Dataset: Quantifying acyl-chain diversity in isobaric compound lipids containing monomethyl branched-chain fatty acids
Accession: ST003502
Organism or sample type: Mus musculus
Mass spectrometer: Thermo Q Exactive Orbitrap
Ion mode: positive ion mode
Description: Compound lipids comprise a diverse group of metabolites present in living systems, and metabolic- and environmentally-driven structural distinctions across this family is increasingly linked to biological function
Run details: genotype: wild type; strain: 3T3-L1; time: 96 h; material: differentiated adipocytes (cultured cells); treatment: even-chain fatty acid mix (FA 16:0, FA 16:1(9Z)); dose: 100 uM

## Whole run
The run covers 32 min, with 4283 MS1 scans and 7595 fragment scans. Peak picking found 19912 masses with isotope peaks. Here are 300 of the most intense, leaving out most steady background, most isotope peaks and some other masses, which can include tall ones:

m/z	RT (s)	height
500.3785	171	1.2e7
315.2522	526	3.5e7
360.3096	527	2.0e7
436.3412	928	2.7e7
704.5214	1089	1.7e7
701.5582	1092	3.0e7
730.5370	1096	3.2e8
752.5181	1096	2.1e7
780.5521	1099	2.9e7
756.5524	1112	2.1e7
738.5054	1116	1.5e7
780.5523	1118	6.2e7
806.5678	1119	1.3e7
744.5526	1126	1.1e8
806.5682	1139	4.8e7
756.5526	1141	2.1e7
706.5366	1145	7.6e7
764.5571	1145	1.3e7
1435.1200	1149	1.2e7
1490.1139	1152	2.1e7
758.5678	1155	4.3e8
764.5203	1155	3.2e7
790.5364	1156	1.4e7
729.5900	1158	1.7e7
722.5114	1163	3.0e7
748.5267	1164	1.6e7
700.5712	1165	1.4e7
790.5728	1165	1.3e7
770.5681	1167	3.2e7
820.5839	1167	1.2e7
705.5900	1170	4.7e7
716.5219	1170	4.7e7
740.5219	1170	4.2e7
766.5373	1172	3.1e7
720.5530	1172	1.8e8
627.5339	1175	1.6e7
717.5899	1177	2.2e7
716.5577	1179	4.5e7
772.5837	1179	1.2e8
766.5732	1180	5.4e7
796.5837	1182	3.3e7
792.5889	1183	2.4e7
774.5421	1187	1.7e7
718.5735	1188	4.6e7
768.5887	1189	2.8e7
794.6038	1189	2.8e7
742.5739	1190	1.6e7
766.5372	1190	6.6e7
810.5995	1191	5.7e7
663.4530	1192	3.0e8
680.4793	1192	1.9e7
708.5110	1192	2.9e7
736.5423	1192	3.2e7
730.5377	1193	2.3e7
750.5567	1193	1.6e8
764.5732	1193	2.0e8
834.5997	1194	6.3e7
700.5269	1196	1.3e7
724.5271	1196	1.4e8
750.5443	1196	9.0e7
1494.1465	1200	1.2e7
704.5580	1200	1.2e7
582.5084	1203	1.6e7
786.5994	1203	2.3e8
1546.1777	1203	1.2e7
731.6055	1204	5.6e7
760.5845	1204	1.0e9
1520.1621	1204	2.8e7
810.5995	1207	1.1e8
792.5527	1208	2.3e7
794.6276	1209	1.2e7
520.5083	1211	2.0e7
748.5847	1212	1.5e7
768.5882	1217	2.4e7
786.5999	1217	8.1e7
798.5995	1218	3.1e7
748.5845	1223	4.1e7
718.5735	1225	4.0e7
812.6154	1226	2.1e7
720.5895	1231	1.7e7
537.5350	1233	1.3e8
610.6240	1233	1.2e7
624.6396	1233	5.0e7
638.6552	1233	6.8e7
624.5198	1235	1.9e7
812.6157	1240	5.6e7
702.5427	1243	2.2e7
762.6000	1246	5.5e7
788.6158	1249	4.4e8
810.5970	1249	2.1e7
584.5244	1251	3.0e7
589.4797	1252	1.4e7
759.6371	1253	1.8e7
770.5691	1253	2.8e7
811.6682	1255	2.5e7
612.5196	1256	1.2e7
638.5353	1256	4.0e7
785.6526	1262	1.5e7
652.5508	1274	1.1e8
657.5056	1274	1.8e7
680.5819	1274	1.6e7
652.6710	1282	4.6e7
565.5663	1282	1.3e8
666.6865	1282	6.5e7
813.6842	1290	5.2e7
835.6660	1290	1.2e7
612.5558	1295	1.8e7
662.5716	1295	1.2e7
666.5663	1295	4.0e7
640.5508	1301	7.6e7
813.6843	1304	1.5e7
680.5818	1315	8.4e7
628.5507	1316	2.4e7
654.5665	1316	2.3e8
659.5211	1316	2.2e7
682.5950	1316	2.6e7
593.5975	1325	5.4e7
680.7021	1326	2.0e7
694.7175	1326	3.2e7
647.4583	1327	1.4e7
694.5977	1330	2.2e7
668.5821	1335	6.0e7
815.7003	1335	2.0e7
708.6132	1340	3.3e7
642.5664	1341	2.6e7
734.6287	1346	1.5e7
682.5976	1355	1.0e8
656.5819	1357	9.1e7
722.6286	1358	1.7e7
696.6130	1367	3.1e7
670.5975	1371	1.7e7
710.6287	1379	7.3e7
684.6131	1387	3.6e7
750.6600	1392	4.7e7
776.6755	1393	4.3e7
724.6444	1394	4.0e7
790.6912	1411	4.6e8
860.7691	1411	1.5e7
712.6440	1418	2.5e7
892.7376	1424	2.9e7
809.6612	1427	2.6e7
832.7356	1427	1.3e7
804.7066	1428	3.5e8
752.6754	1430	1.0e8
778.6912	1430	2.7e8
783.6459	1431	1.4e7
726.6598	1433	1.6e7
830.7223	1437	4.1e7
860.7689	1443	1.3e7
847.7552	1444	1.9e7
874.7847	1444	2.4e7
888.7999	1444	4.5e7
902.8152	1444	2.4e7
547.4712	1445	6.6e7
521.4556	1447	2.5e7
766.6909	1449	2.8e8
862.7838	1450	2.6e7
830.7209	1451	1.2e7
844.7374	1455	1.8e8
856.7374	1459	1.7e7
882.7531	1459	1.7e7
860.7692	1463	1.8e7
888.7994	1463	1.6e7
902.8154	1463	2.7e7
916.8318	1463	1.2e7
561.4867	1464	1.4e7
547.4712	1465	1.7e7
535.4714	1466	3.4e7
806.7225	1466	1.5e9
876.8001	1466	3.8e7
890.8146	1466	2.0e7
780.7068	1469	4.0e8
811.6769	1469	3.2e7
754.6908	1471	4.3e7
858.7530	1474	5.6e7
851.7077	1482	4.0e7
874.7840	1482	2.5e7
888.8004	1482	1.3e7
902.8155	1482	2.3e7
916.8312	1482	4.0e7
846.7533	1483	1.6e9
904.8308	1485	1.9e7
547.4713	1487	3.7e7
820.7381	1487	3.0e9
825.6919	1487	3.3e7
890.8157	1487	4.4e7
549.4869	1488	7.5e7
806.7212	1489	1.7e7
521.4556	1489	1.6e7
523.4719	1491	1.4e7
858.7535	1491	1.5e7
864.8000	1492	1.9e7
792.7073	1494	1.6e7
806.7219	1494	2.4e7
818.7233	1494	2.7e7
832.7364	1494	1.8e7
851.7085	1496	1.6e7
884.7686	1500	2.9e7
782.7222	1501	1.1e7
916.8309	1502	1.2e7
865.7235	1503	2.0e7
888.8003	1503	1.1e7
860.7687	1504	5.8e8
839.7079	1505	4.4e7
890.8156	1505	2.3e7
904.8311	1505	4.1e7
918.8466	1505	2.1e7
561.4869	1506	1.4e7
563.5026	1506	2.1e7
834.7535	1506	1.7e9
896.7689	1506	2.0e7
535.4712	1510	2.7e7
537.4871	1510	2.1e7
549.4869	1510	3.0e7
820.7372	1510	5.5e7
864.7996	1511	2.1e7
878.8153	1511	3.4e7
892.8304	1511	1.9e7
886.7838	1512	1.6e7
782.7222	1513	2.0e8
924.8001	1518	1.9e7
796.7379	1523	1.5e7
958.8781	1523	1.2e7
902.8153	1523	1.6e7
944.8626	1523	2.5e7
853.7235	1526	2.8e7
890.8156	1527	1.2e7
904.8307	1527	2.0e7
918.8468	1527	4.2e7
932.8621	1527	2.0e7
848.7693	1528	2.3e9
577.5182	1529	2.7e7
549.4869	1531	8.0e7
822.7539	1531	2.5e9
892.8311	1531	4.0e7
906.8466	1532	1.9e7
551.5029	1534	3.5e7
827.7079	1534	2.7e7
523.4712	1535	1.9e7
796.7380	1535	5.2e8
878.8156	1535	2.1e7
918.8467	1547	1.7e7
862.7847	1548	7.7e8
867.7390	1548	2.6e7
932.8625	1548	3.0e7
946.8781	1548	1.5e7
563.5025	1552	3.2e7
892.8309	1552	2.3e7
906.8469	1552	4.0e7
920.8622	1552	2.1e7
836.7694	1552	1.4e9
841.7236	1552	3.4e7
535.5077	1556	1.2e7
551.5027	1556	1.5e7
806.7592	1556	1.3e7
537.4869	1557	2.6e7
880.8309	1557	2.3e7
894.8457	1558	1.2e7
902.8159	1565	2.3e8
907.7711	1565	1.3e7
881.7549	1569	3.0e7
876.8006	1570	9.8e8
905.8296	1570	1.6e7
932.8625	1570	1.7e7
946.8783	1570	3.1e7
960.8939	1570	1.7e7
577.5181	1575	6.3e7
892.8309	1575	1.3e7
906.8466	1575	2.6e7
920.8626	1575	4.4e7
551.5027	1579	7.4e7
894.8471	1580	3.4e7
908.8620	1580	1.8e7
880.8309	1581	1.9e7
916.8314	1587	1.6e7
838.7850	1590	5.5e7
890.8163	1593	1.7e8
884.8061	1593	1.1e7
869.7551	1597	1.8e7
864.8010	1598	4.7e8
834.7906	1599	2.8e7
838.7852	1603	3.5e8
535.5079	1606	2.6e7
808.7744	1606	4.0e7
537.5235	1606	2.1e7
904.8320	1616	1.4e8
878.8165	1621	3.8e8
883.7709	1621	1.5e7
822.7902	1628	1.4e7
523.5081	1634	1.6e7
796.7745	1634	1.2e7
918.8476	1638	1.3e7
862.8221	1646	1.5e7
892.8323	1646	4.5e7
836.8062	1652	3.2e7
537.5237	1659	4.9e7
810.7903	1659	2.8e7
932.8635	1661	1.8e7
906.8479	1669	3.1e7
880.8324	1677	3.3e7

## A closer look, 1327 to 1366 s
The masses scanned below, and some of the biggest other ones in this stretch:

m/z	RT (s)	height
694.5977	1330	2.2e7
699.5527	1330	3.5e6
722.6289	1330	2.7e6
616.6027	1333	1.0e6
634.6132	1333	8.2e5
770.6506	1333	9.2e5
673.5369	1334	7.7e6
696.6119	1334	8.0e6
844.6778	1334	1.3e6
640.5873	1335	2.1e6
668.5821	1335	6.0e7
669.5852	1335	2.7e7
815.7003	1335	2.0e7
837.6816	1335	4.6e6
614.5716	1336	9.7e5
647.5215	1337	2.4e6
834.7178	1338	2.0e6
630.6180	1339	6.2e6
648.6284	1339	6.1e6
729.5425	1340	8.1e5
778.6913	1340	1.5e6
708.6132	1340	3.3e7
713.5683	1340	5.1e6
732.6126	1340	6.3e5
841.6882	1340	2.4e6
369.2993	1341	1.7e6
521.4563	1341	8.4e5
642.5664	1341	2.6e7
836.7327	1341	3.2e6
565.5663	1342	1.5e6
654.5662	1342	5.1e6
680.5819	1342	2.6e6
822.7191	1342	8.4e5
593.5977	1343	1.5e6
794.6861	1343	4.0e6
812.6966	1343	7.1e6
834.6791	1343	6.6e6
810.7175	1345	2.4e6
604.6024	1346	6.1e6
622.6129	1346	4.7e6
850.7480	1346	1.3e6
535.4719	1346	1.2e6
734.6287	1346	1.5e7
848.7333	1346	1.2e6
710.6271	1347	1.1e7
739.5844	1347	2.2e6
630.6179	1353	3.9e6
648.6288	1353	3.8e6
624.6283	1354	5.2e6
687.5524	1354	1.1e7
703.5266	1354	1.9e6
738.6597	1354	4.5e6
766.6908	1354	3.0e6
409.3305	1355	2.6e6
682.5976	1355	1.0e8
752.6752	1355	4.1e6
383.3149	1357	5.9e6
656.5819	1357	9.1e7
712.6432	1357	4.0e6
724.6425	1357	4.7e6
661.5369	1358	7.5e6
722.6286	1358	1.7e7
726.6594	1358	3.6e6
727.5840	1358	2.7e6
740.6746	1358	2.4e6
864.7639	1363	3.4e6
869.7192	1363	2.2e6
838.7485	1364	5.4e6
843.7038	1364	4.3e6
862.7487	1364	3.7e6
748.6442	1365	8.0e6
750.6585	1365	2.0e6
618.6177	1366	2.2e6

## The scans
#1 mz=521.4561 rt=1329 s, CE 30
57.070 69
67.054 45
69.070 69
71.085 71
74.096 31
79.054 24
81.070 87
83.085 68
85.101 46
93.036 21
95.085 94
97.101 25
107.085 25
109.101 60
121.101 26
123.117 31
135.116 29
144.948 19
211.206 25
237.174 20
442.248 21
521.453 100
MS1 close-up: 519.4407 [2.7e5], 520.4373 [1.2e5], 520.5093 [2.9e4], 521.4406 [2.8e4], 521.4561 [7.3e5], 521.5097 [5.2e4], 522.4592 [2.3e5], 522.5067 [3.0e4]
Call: C33H61O4+; most likely C33H62O5 as [M+H-H2O]+. No structure assigned. Estimated probability 0.91. Likely class: Glycerolipids.
Peak formulas, by exact mass: 521.453 precursor | 135.116 C10H15+ | 123.117 C9H15+ | 121.101 C9H13+ | 109.101 C8H13+ | 107.085 C8H11+ | 97.101 C7H13+ | 95.085 C7H11+ | 85.101 C6H13+ | 83.085 C6H11+ | 81.070 C6H9+ | 79.054 C6H7+ | 71.085 C5H11+ | 69.070 C5H9+ | 67.054 C5H7+ | 57.070 C4H9+

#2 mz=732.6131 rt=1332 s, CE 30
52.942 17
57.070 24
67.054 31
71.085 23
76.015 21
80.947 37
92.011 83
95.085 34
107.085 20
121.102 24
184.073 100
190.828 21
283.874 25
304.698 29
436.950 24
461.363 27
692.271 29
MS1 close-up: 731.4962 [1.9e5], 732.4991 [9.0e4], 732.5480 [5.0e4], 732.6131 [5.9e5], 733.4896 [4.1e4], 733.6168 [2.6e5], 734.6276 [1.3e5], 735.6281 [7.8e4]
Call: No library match. Formula: undetermined. Fragments with one fitting formula: 107.085 C8H11+, 95.085 C7H11+, 71.085 C5H11+, 67.054 C5H7+, 57.070 C4H9+.

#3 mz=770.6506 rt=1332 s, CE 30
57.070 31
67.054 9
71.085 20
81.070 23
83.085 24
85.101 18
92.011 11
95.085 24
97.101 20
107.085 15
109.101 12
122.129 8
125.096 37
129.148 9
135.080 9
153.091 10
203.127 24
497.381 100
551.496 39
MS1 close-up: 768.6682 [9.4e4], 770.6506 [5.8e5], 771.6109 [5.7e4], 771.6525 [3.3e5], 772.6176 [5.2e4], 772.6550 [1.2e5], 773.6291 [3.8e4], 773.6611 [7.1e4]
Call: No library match. Formula: undetermined. Fragments with one fitting formula: 135.080 C9H11O+, 125.096 C8H13O+, 109.101 C8H13+, 107.085 C8H11+, 97.101 C7H13+, 95.085 C7H11+, 85.101 C6H13+, 83.085 C6H11+, 81.070 C6H9+, 71.085 C5H11+, 67.054 C5H7+, 57.070 C4H9+.

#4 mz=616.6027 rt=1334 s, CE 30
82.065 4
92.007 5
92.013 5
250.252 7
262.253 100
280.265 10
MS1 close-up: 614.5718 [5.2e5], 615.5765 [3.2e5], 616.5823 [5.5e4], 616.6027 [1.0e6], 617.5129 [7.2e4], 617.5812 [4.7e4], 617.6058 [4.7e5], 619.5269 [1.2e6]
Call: Tentatively the lipid Cer 41:2;O2 (C41H79NO3, [M+H-H2O]+). Estimated probability 0.55.
Peak formulas, by exact mass: 262.253 C18H32N+ | 250.252 C17H32N+ | 82.065 C5H8N+

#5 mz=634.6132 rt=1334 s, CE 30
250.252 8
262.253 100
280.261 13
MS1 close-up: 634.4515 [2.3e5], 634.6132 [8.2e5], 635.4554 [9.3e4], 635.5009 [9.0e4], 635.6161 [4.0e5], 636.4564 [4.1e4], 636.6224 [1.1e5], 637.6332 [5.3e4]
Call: Tentatively the lipid Cer 41:2;O2 (C41H79NO3, [M+H]+). Estimated probability 0.66.
Peak formulas, by exact mass: 262.253 C18H32N+ | 250.252 C17H32N+

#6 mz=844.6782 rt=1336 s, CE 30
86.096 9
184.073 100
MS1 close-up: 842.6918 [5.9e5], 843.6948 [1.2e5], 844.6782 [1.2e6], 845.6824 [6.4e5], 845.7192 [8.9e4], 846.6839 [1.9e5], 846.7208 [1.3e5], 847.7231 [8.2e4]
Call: phosphatidylcholine; PC 40:1; C48H94NO8P; [M+H]+.
Peak formulas, by exact mass: 184.073 C5H15NO4P+ | 86.096 C5H12N+

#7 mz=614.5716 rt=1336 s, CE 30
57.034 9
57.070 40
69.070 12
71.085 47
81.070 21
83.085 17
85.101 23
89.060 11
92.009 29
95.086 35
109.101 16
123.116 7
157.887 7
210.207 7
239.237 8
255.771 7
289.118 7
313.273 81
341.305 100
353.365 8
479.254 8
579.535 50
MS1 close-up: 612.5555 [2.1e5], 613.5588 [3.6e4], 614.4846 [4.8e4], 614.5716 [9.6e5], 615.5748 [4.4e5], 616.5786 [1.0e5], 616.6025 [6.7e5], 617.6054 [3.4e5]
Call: DG 16:0_18:0, C37H72O5, [M+NH4]+; diacylglycerol by its class-specific fragments.
Peak formulas, by exact mass: 579.535 C37H71O4+ (loss of H2O + NH3) | 341.305 C21H41O3+ | 313.273 C19H37O3+ | 239.237 C16H31O+ | 123.116 C9H15+ | 109.101 C8H13+ | 95.086 C7H11+ | 85.101 C6H13+ | 83.085 C6H11+ | 81.070 C6H9+ | 71.085 C5H11+ | 69.070 C5H9+ | 57.070 C4H9+ | 57.034 C3H5O+

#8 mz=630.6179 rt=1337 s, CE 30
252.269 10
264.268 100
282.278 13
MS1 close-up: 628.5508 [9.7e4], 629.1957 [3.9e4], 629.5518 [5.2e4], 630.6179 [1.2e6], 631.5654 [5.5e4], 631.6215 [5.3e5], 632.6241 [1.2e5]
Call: Fragments are those of a ceramide. Mass fits Cer 18:1;O2/24:1, C42H81NO3, as [M+H-H2O]+.
Peak formulas, by exact mass: 282.278 C18H36NO+ | 264.268 C18H34N+ | 252.269 C17H34N+

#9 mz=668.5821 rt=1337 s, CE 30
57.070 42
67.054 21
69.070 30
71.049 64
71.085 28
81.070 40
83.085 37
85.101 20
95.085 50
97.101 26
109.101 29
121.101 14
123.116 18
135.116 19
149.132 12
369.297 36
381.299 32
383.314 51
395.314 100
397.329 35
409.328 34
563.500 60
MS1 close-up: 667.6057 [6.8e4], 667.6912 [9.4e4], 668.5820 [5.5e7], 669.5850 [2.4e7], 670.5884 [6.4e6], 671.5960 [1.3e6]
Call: C40H78NO6+; most likely C40H74O6 as [M+NH4]+. No structure assigned. Estimated probability 0.97.
Peak formulas, by exact mass: 563.500 C36H67O4+ | 397.329 C24H45O4+ | 395.314 C24H43O4+ | 383.314 C23H43O4+ | 381.299 C23H41O4+ | 149.132 C11H17+ | 135.116 C10H15+ | 123.116 C9H15+ | 121.101 C9H13+ | 109.101 C8H13+ | 97.101 C7H13+ | 95.085 C7H11+ | 85.101 C6H13+ | 83.085 C6H11+ | 81.070 C6H9+ | 71.085 C5H11+ | 71.049 C4H7O+ | 69.070 C5H9+ | 67.054 C5H7+ | 57.070 C4H9+

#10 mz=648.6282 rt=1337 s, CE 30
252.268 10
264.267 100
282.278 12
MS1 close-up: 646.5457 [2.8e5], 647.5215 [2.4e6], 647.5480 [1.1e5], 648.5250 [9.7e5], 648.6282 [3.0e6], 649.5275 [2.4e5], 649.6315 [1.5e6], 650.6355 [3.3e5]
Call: [M+H]+ of Cer 18:1;O2/24:1, C42H81NO3 (rule-based lipid annotation).
Peak formulas, by exact mass: 282.278 C18H36NO+ | 264.267 C18H34N+ | 252.268 C17H34N+

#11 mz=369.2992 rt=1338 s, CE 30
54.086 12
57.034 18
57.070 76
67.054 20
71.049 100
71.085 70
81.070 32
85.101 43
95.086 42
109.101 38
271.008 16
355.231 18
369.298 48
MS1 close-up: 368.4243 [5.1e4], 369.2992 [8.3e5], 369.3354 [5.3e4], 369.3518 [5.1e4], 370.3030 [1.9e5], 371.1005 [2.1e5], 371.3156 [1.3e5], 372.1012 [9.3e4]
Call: Ion formula C22H41O4+; adduct and structure open. Possibly formed in the source. Estimated probability 0.99.
Peak formulas, by exact mass: 369.298 precursor | 109.101 C8H13+ | 95.086 C7H11+ | 85.101 C6H13+ | 81.070 C6H9+ | 71.085 C5H11+ | 71.049 C4H7O+ | 67.054 C5H7+ | 57.070 C4H9+ | 57.034 C3H5O+

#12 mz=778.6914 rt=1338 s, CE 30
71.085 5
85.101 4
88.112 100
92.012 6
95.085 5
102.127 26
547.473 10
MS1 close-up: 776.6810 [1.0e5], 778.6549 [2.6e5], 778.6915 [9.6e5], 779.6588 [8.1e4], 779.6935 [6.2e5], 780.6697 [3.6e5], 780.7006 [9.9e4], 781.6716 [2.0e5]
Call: Ion formula C48H92NO6+; adduct and structure open. Estimated probability 0.97. Likely class: Glycerolipids.
Peak formulas, by exact mass: 95.085 C7H11+ | 85.101 C6H13+ | 71.085 C5H11+

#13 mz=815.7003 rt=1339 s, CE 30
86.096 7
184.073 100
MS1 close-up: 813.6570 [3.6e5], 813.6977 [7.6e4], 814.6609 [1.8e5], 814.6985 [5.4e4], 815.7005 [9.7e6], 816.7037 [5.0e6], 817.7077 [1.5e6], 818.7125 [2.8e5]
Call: Fragments are those of a sphingomyelin. Mass fits SM 42:1;O2, C47H95N2O6P, as [M+H]+. Sum composition; the individual chains are not resolved.
Peak formulas, by exact mass: 184.073 C5H15NO4P+ | 86.096 C5H12N+

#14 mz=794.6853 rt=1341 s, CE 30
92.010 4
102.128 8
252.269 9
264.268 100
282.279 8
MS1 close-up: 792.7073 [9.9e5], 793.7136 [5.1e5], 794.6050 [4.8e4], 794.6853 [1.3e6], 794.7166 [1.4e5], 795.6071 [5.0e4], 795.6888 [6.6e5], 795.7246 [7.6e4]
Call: C48H92NO7+; most likely C48H93NO8 as [M+H-H2O]+. No structure assigned. Estimated probability 0.94. Likely class: Sphingolipids.
Peak formulas, by exact mass: 282.279 C18H36NO+ | 264.268 C18H34N+ | 102.128 C6H16N+

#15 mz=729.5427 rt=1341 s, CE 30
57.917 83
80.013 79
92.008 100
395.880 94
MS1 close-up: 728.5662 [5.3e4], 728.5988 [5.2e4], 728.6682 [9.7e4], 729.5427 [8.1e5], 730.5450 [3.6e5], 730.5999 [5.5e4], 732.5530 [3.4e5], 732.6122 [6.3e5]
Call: Ion formula C43H78KO6+; adduct and structure open. This ion alone may not settle the call. Much of the strong signal is not assigned to this ion.

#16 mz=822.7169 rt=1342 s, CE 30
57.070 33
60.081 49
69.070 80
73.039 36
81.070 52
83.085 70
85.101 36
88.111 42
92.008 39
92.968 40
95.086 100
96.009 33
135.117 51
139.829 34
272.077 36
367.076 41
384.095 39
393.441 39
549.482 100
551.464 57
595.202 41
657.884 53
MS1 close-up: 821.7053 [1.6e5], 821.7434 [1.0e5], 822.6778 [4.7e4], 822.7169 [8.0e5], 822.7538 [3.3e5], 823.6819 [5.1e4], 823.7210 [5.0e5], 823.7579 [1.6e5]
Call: Tentatively the lipid HexCer 44:1;O2 (C50H97NO8, [M+H-H2O]+). Estimated probability 0.51.
Peak formulas, by exact mass: 551.464 C34H63O5+ | 135.117 C10H15+ | 95.086 C7H11+ | 88.111 C5H14N+ | 85.101 C6H13+ | 83.085 C6H11+ | 81.070 C6H9+ | 69.070 C5H9+ | 60.081 C3H10N+ | 57.070 C4H9+

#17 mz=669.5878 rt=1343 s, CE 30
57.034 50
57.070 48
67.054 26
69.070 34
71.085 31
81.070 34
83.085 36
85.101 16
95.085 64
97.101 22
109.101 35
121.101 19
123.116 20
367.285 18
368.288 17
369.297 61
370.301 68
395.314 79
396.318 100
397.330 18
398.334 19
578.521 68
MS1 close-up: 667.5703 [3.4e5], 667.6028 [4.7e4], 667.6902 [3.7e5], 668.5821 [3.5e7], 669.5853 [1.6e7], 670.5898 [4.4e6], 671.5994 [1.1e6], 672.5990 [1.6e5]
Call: Ion formula C40H78NO6+; adduct and structure open. The selected precursor is its M+1 isotope peak. Estimated probability 0.91.

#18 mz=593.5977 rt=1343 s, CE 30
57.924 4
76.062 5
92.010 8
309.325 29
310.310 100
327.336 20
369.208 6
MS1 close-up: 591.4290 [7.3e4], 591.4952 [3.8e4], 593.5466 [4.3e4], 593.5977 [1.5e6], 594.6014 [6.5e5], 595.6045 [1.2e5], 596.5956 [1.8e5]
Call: Likely CCCCCCCCCCCCCCCCCC(=O)NCCNC(=O)CCCCCCCCCCCCCCCCC or a close isomer (C38H76N2O2, [M+H]+). Estimated probability 0.74. Likely class: Fatty Acyls.
Peak formulas, by exact mass: 327.336 C20H43N2O+ | 310.310 C20H40NO+ | 309.325 C20H41N2+

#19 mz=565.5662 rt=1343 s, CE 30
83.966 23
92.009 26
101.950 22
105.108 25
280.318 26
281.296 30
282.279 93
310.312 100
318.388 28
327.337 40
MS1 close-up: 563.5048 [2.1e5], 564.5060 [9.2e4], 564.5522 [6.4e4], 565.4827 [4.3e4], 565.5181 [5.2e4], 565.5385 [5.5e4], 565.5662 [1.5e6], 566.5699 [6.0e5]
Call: Best ion formula, uncertain: C36H73N2O2+.

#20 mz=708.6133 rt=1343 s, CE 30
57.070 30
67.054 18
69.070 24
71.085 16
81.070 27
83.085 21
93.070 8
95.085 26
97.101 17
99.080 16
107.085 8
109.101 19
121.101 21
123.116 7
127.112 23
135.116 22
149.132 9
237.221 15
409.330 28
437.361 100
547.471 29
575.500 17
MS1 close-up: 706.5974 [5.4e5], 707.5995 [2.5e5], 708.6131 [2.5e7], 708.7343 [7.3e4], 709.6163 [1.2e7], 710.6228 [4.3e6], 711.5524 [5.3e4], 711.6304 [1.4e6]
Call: Comes out with scan 15, and together they fit one molecule, C43H78O6, as [M+K]+ there and [M+NH4]+ here. Level 3: TG 40:2 | C43H78O6 | [M+NH4]+.
Peak formulas, by exact mass: 575.500 C37H67O4+ | 547.471 C35H63O4+ | 437.361 C27H49O4+ | 409.330 C25H45O4+ | 237.221 C16H29O+ | 149.132 C11H17+ | 135.116 C10H15+ | 127.112 C8H15O+ | 123.116 C9H15+ | 121.101 C9H13+ | 109.101 C8H13+ | 107.085 C8H11+ | 99.080 C6H11O+ | 97.101 C7H13+ | 95.085 C7H11+ | 93.070 C7H9+ | 83.085 C6H11+ | 81.070 C6H9+ | 71.085 C5H11+ | 69.070 C5H9+ | 67.054 C5H7+ | 57.070 C4H9+

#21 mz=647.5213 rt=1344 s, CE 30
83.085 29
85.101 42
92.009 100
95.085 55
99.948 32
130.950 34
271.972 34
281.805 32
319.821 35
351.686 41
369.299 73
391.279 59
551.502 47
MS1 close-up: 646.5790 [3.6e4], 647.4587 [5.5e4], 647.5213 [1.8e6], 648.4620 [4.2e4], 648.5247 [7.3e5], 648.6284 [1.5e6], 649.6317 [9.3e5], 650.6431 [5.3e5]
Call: Ion formula C38H72NaO6+; adduct and structure open. This ion alone may not settle the call.

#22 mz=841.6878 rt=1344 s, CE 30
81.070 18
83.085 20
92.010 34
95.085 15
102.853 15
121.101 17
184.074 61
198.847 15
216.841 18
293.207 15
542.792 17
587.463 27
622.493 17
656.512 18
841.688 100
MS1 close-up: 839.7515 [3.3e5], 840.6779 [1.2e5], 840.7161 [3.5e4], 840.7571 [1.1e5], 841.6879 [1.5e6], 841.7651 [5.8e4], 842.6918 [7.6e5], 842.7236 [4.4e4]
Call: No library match. Formula: undetermined. Fragments with one fitting formula: 121.101 C9H13+, 95.085 C7H11+, 83.085 C6H11+, 81.070 C6H9+.

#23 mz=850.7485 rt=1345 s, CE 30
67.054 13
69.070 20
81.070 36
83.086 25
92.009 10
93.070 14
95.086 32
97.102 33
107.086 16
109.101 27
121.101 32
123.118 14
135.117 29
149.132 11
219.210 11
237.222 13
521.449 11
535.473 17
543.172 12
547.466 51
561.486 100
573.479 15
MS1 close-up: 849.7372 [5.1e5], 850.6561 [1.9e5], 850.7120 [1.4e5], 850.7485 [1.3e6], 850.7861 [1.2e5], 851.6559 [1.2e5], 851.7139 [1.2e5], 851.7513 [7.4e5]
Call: Best ion formula, uncertain: C52H100NO7+.
Peak formulas, by exact mass: 561.486 C36H65O4+ | 219.210 C16H27+ | 149.132 C11H17+ | 135.117 C10H15+ | 121.101 C9H13+ | 109.101 C8H13+ | 107.086 C8H11+ | 97.102 C7H13+ | 95.086 C7H11+ | 93.070 C7H9+ | 83.086 C6H11+ | 81.070 C6H9+ | 69.070 C5H9+ | 67.054 C5H7+

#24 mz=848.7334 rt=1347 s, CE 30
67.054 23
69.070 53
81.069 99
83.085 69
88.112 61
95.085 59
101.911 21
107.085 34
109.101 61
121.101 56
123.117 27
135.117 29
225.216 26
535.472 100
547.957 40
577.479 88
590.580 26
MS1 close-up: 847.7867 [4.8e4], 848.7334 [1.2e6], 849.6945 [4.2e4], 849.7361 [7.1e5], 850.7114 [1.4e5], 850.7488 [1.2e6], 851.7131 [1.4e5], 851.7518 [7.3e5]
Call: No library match. Formula: undetermined. Fragments with one fitting formula: 135.117 C10H15+, 123.117 C9H15+, 121.101 C9H13+, 109.101 C8H13+, 107.085 C8H11+, 95.085 C7H11+, 88.112 C5H14N+, 83.085 C6H11+, 81.069 C6H9+, 69.070 C5H9+, 67.054 C5H7+.

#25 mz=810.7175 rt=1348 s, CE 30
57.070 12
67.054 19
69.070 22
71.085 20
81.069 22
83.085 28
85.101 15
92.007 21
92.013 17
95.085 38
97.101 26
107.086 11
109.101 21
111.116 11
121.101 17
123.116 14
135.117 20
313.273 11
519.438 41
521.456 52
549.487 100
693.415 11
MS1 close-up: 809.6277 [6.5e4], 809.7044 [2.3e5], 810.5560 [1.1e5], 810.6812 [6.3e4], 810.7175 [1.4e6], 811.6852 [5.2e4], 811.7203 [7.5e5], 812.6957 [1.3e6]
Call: C49H96NO7+; most likely C49H92O7 as [M+NH4]+. No structure assigned. Estimated probability 0.83. Likely class: Glycerolipids.
Peak formulas, by exact mass: 549.487 C35H65O4+ | 521.456 C33H61O4+ | 313.273 C19H37O3+ | 135.117 C10H15+ | 123.116 C9H15+ | 121.101 C9H13+ | 111.116 C8H15+ | 109.101 C8H13+ | 107.086 C8H11+ | 97.101 C7H13+ | 95.085 C7H11+ | 85.101 C6H13+ | 83.085 C6H11+ | 81.069 C6H9+ | 71.085 C5H11+ | 69.070 C5H9+ | 67.054 C5H7+ | 57.070 C4H9+

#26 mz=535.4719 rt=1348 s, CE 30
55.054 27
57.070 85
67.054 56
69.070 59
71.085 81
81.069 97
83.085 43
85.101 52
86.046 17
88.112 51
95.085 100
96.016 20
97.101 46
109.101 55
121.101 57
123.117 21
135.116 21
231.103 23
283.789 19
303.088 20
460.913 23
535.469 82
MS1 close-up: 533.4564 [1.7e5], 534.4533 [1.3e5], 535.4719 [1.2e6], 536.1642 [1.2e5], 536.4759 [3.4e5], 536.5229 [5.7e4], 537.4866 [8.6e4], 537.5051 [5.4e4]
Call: C34H63O4+; most likely C34H64O5 as [M+H-H2O]+. No structure assigned. Estimated probability 0.78. Likely class: Glycerolipids.
Peak formulas, by exact mass: 535.469 precursor | 135.116 C10H15+ | 123.117 C9H15+ | 121.101 C9H13+ | 109.101 C8H13+ | 97.101 C7H13+ | 95.085 C7H11+ | 85.101 C6H13+ | 83.085 C6H11+ | 81.069 C6H9+ | 71.085 C5H11+ | 69.070 C5H9+ | 67.054 C5H7+ | 57.070 C4H9+ | 55.054 C4H7+

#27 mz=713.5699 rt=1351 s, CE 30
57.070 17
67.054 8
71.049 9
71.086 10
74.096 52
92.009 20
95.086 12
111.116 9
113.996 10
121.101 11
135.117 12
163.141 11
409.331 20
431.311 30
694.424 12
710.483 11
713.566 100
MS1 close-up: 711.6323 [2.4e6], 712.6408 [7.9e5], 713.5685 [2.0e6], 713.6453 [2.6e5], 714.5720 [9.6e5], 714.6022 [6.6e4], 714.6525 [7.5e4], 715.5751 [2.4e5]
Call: Comes out with scan 20, and together they fit one molecule, C43H78O6, as [M+NH4]+ there and [M+Na]+ here. The ion is then C43H78NaO6+.
Peak formulas, by exact mass: 713.566 precursor | 431.311 C25H44NaO4+ | 409.331 C25H45O4+ | 135.117 C10H15+ | 121.101 C9H13+ | 111.116 C8H15+ | 95.086 C7H11+ | 71.086 C5H11+ | 71.049 C4H7O+ | 67.054 C5H7+ | 57.070 C4H9+

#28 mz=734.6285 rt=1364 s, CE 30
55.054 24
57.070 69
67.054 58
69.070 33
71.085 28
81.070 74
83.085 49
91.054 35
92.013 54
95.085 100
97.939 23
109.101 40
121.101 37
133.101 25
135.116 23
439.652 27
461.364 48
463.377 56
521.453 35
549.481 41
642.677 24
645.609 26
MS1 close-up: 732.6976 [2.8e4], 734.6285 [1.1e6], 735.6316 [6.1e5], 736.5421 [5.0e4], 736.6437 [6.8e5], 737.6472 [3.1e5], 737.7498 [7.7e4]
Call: Best ion formula, uncertain: C45H84NO6+. Estimated probability 0.61.
Peak formulas, by exact mass: 521.453 C33H61O4+ | 463.377 C29H51O4+ | 135.116 C10H15+ | 133.101 C10H13+ | 121.101 C9H13+ | 109.101 C8H13+ | 95.085 C7H11+ | 91.054 C7H7+ | 83.085 C6H11+ | 81.070 C6H9+ | 71.085 C5H11+ | 69.070 C5H9+ | 67.054 C5H7+ | 57.070 C4H9+ | 55.054 C4H7+

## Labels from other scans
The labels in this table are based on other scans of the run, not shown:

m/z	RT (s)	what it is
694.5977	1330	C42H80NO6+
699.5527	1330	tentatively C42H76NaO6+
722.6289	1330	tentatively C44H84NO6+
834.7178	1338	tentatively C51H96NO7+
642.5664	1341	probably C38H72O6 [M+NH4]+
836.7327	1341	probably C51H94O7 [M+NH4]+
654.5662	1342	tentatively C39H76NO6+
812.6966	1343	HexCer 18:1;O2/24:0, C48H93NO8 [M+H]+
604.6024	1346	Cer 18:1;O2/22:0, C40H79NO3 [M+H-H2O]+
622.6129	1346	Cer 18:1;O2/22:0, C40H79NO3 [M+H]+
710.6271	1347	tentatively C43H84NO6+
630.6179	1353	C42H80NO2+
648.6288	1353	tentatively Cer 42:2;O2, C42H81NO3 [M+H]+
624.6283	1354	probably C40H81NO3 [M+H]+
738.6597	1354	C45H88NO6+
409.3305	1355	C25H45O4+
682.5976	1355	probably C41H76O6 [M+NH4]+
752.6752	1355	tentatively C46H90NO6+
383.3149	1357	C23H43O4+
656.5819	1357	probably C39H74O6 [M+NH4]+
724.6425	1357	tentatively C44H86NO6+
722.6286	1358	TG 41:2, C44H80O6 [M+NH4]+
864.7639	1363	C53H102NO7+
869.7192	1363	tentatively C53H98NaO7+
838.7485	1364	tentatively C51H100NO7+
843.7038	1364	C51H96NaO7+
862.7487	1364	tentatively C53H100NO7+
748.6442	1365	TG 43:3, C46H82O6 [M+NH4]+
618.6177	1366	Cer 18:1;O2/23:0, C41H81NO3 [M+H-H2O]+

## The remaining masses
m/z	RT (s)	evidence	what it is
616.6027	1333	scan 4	tentatively Cer 41:2;O2, C41H79NO3 [M+H-H2O]+
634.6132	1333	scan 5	tentatively Cer 41:2;O2, C41H79NO3 [M+H]+
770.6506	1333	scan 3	not assigned
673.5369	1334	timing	probably [M+Na]+ of the molecule that gives 668.5821 (C40H74O6)
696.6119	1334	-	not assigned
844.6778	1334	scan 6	PC 40:1, C48H94NO8P [M+H]+
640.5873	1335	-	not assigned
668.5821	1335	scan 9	probably C40H74O6 [M+NH4]+
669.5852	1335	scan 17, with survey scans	probably an isotope peak of 668.5821
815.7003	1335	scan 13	SM 42:1;O2, C47H95N2O6P [M+H]+
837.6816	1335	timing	probably [M+Na]+ of the molecule that gives 815.7003 (SM 42:1;O2)
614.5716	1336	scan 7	DG 16:0_18:0, C37H72O5 [M+NH4]+
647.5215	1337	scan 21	probably C38H72NaO6+
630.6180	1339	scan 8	Cer 18:1;O2/24:1, C42H81NO3 [M+H-H2O]+
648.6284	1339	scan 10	Cer 18:1;O2/24:1, C42H81NO3 [M+H]+
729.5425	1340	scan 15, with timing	probably [M+K]+ of the molecule that gives 708.6132 (TG 40:2)
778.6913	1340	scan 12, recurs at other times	C48H92NO6+ (perhaps background, or a peak's tail)
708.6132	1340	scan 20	TG 40:2, C43H78O6 [M+NH4]+
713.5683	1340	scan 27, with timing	probably [M+Na]+ of the molecule that gives 708.6132 (TG 40:2)
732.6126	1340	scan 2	not assigned
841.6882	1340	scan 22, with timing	probably [M+Na]+ of the molecule that gives 836.7327 (C51H94O7)
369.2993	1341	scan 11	C22H41O4+
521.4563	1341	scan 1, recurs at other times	probably C33H62O5 [M+H-H2O]+ (perhaps background, or a peak's tail)
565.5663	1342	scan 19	tentatively C36H73N2O2+
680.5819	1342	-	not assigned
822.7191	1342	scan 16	tentatively HexCer 44:1;O2, C50H97NO8 [M+H-H2O]+
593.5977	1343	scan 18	likely CCCCCCCCCCCCCCCCCC(=O)NCCNC(=O)CCCCCCCCCCCCCCCCC or an isomer, C38H76N2O2 [M+H]+, usually a lab contaminant
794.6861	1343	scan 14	probably C48H93NO8 [M+H-H2O]+
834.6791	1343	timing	probably [M+Na]+ of the molecule that gives 812.6966 (HexCer 18:1;O2/24:0)
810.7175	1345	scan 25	probably C49H92O7 [M+NH4]+
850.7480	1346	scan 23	tentatively C52H100NO7+
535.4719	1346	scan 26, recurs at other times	probably C34H64O5 [M+H-H2O]+ (perhaps background, or a peak's tail)
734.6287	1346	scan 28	tentatively C45H84NO6+
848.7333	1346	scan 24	not assigned
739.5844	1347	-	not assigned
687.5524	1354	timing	probably [M+Na]+ of the molecule that gives 682.5976 (C41H76O6)
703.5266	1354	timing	probably [M+K]+ of the molecule that gives 682.5976 (C41H76O6)
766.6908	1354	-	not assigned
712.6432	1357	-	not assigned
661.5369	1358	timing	probably [M+Na]+ of the molecule that gives 656.5819 (C39H74O6)
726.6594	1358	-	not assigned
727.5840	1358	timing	probably [M+Na]+ of the molecule that gives 722.6286 (TG 41:2)
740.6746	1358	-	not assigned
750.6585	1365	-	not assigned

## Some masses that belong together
- At 1335 s, 2 masses probably come from one molecule, SM 42:1;O2 (C47H95N2O6P): 815.7003 [M+H]+ and 837.6816 [M+Na]+.
- At 1335 s, 2 masses probably come from one molecule, C40H74O6: 668.5821 [M+NH4]+ and 673.5369 [M+Na]+.
- At 1340 s, 3 masses probably come from one molecule, TG 40:2 (C43H78O6): 708.6132 [M+NH4]+, 713.5683 [M+Na]+ and 729.5425 [M+K]+.
- At 1341 s, 2 masses probably come from one molecule, C51H94O7: 836.7327 [M+NH4]+ and 841.6882 [M+Na]+.
- At 1343 s, 2 masses probably come from one molecule, HexCer 18:1;O2/24:0 (C48H93NO8): 812.6966 [M+H]+ and 834.6791 [M+Na]+.
- At 1355 s, 3 masses probably come from one molecule, C41H76O6: 682.5976 [M+NH4]+, 687.5524 [M+Na]+ and 703.5266 [M+K]+.
- At 1357 s, 2 masses probably come from one molecule, C39H74O6: 656.5819 [M+NH4]+ and 661.5369 [M+Na]+.
- At 1358 s, 2 masses probably come from one molecule, TG 41:2 (C44H80O6): 722.6286 [M+NH4]+ and 727.5840 [M+Na]+.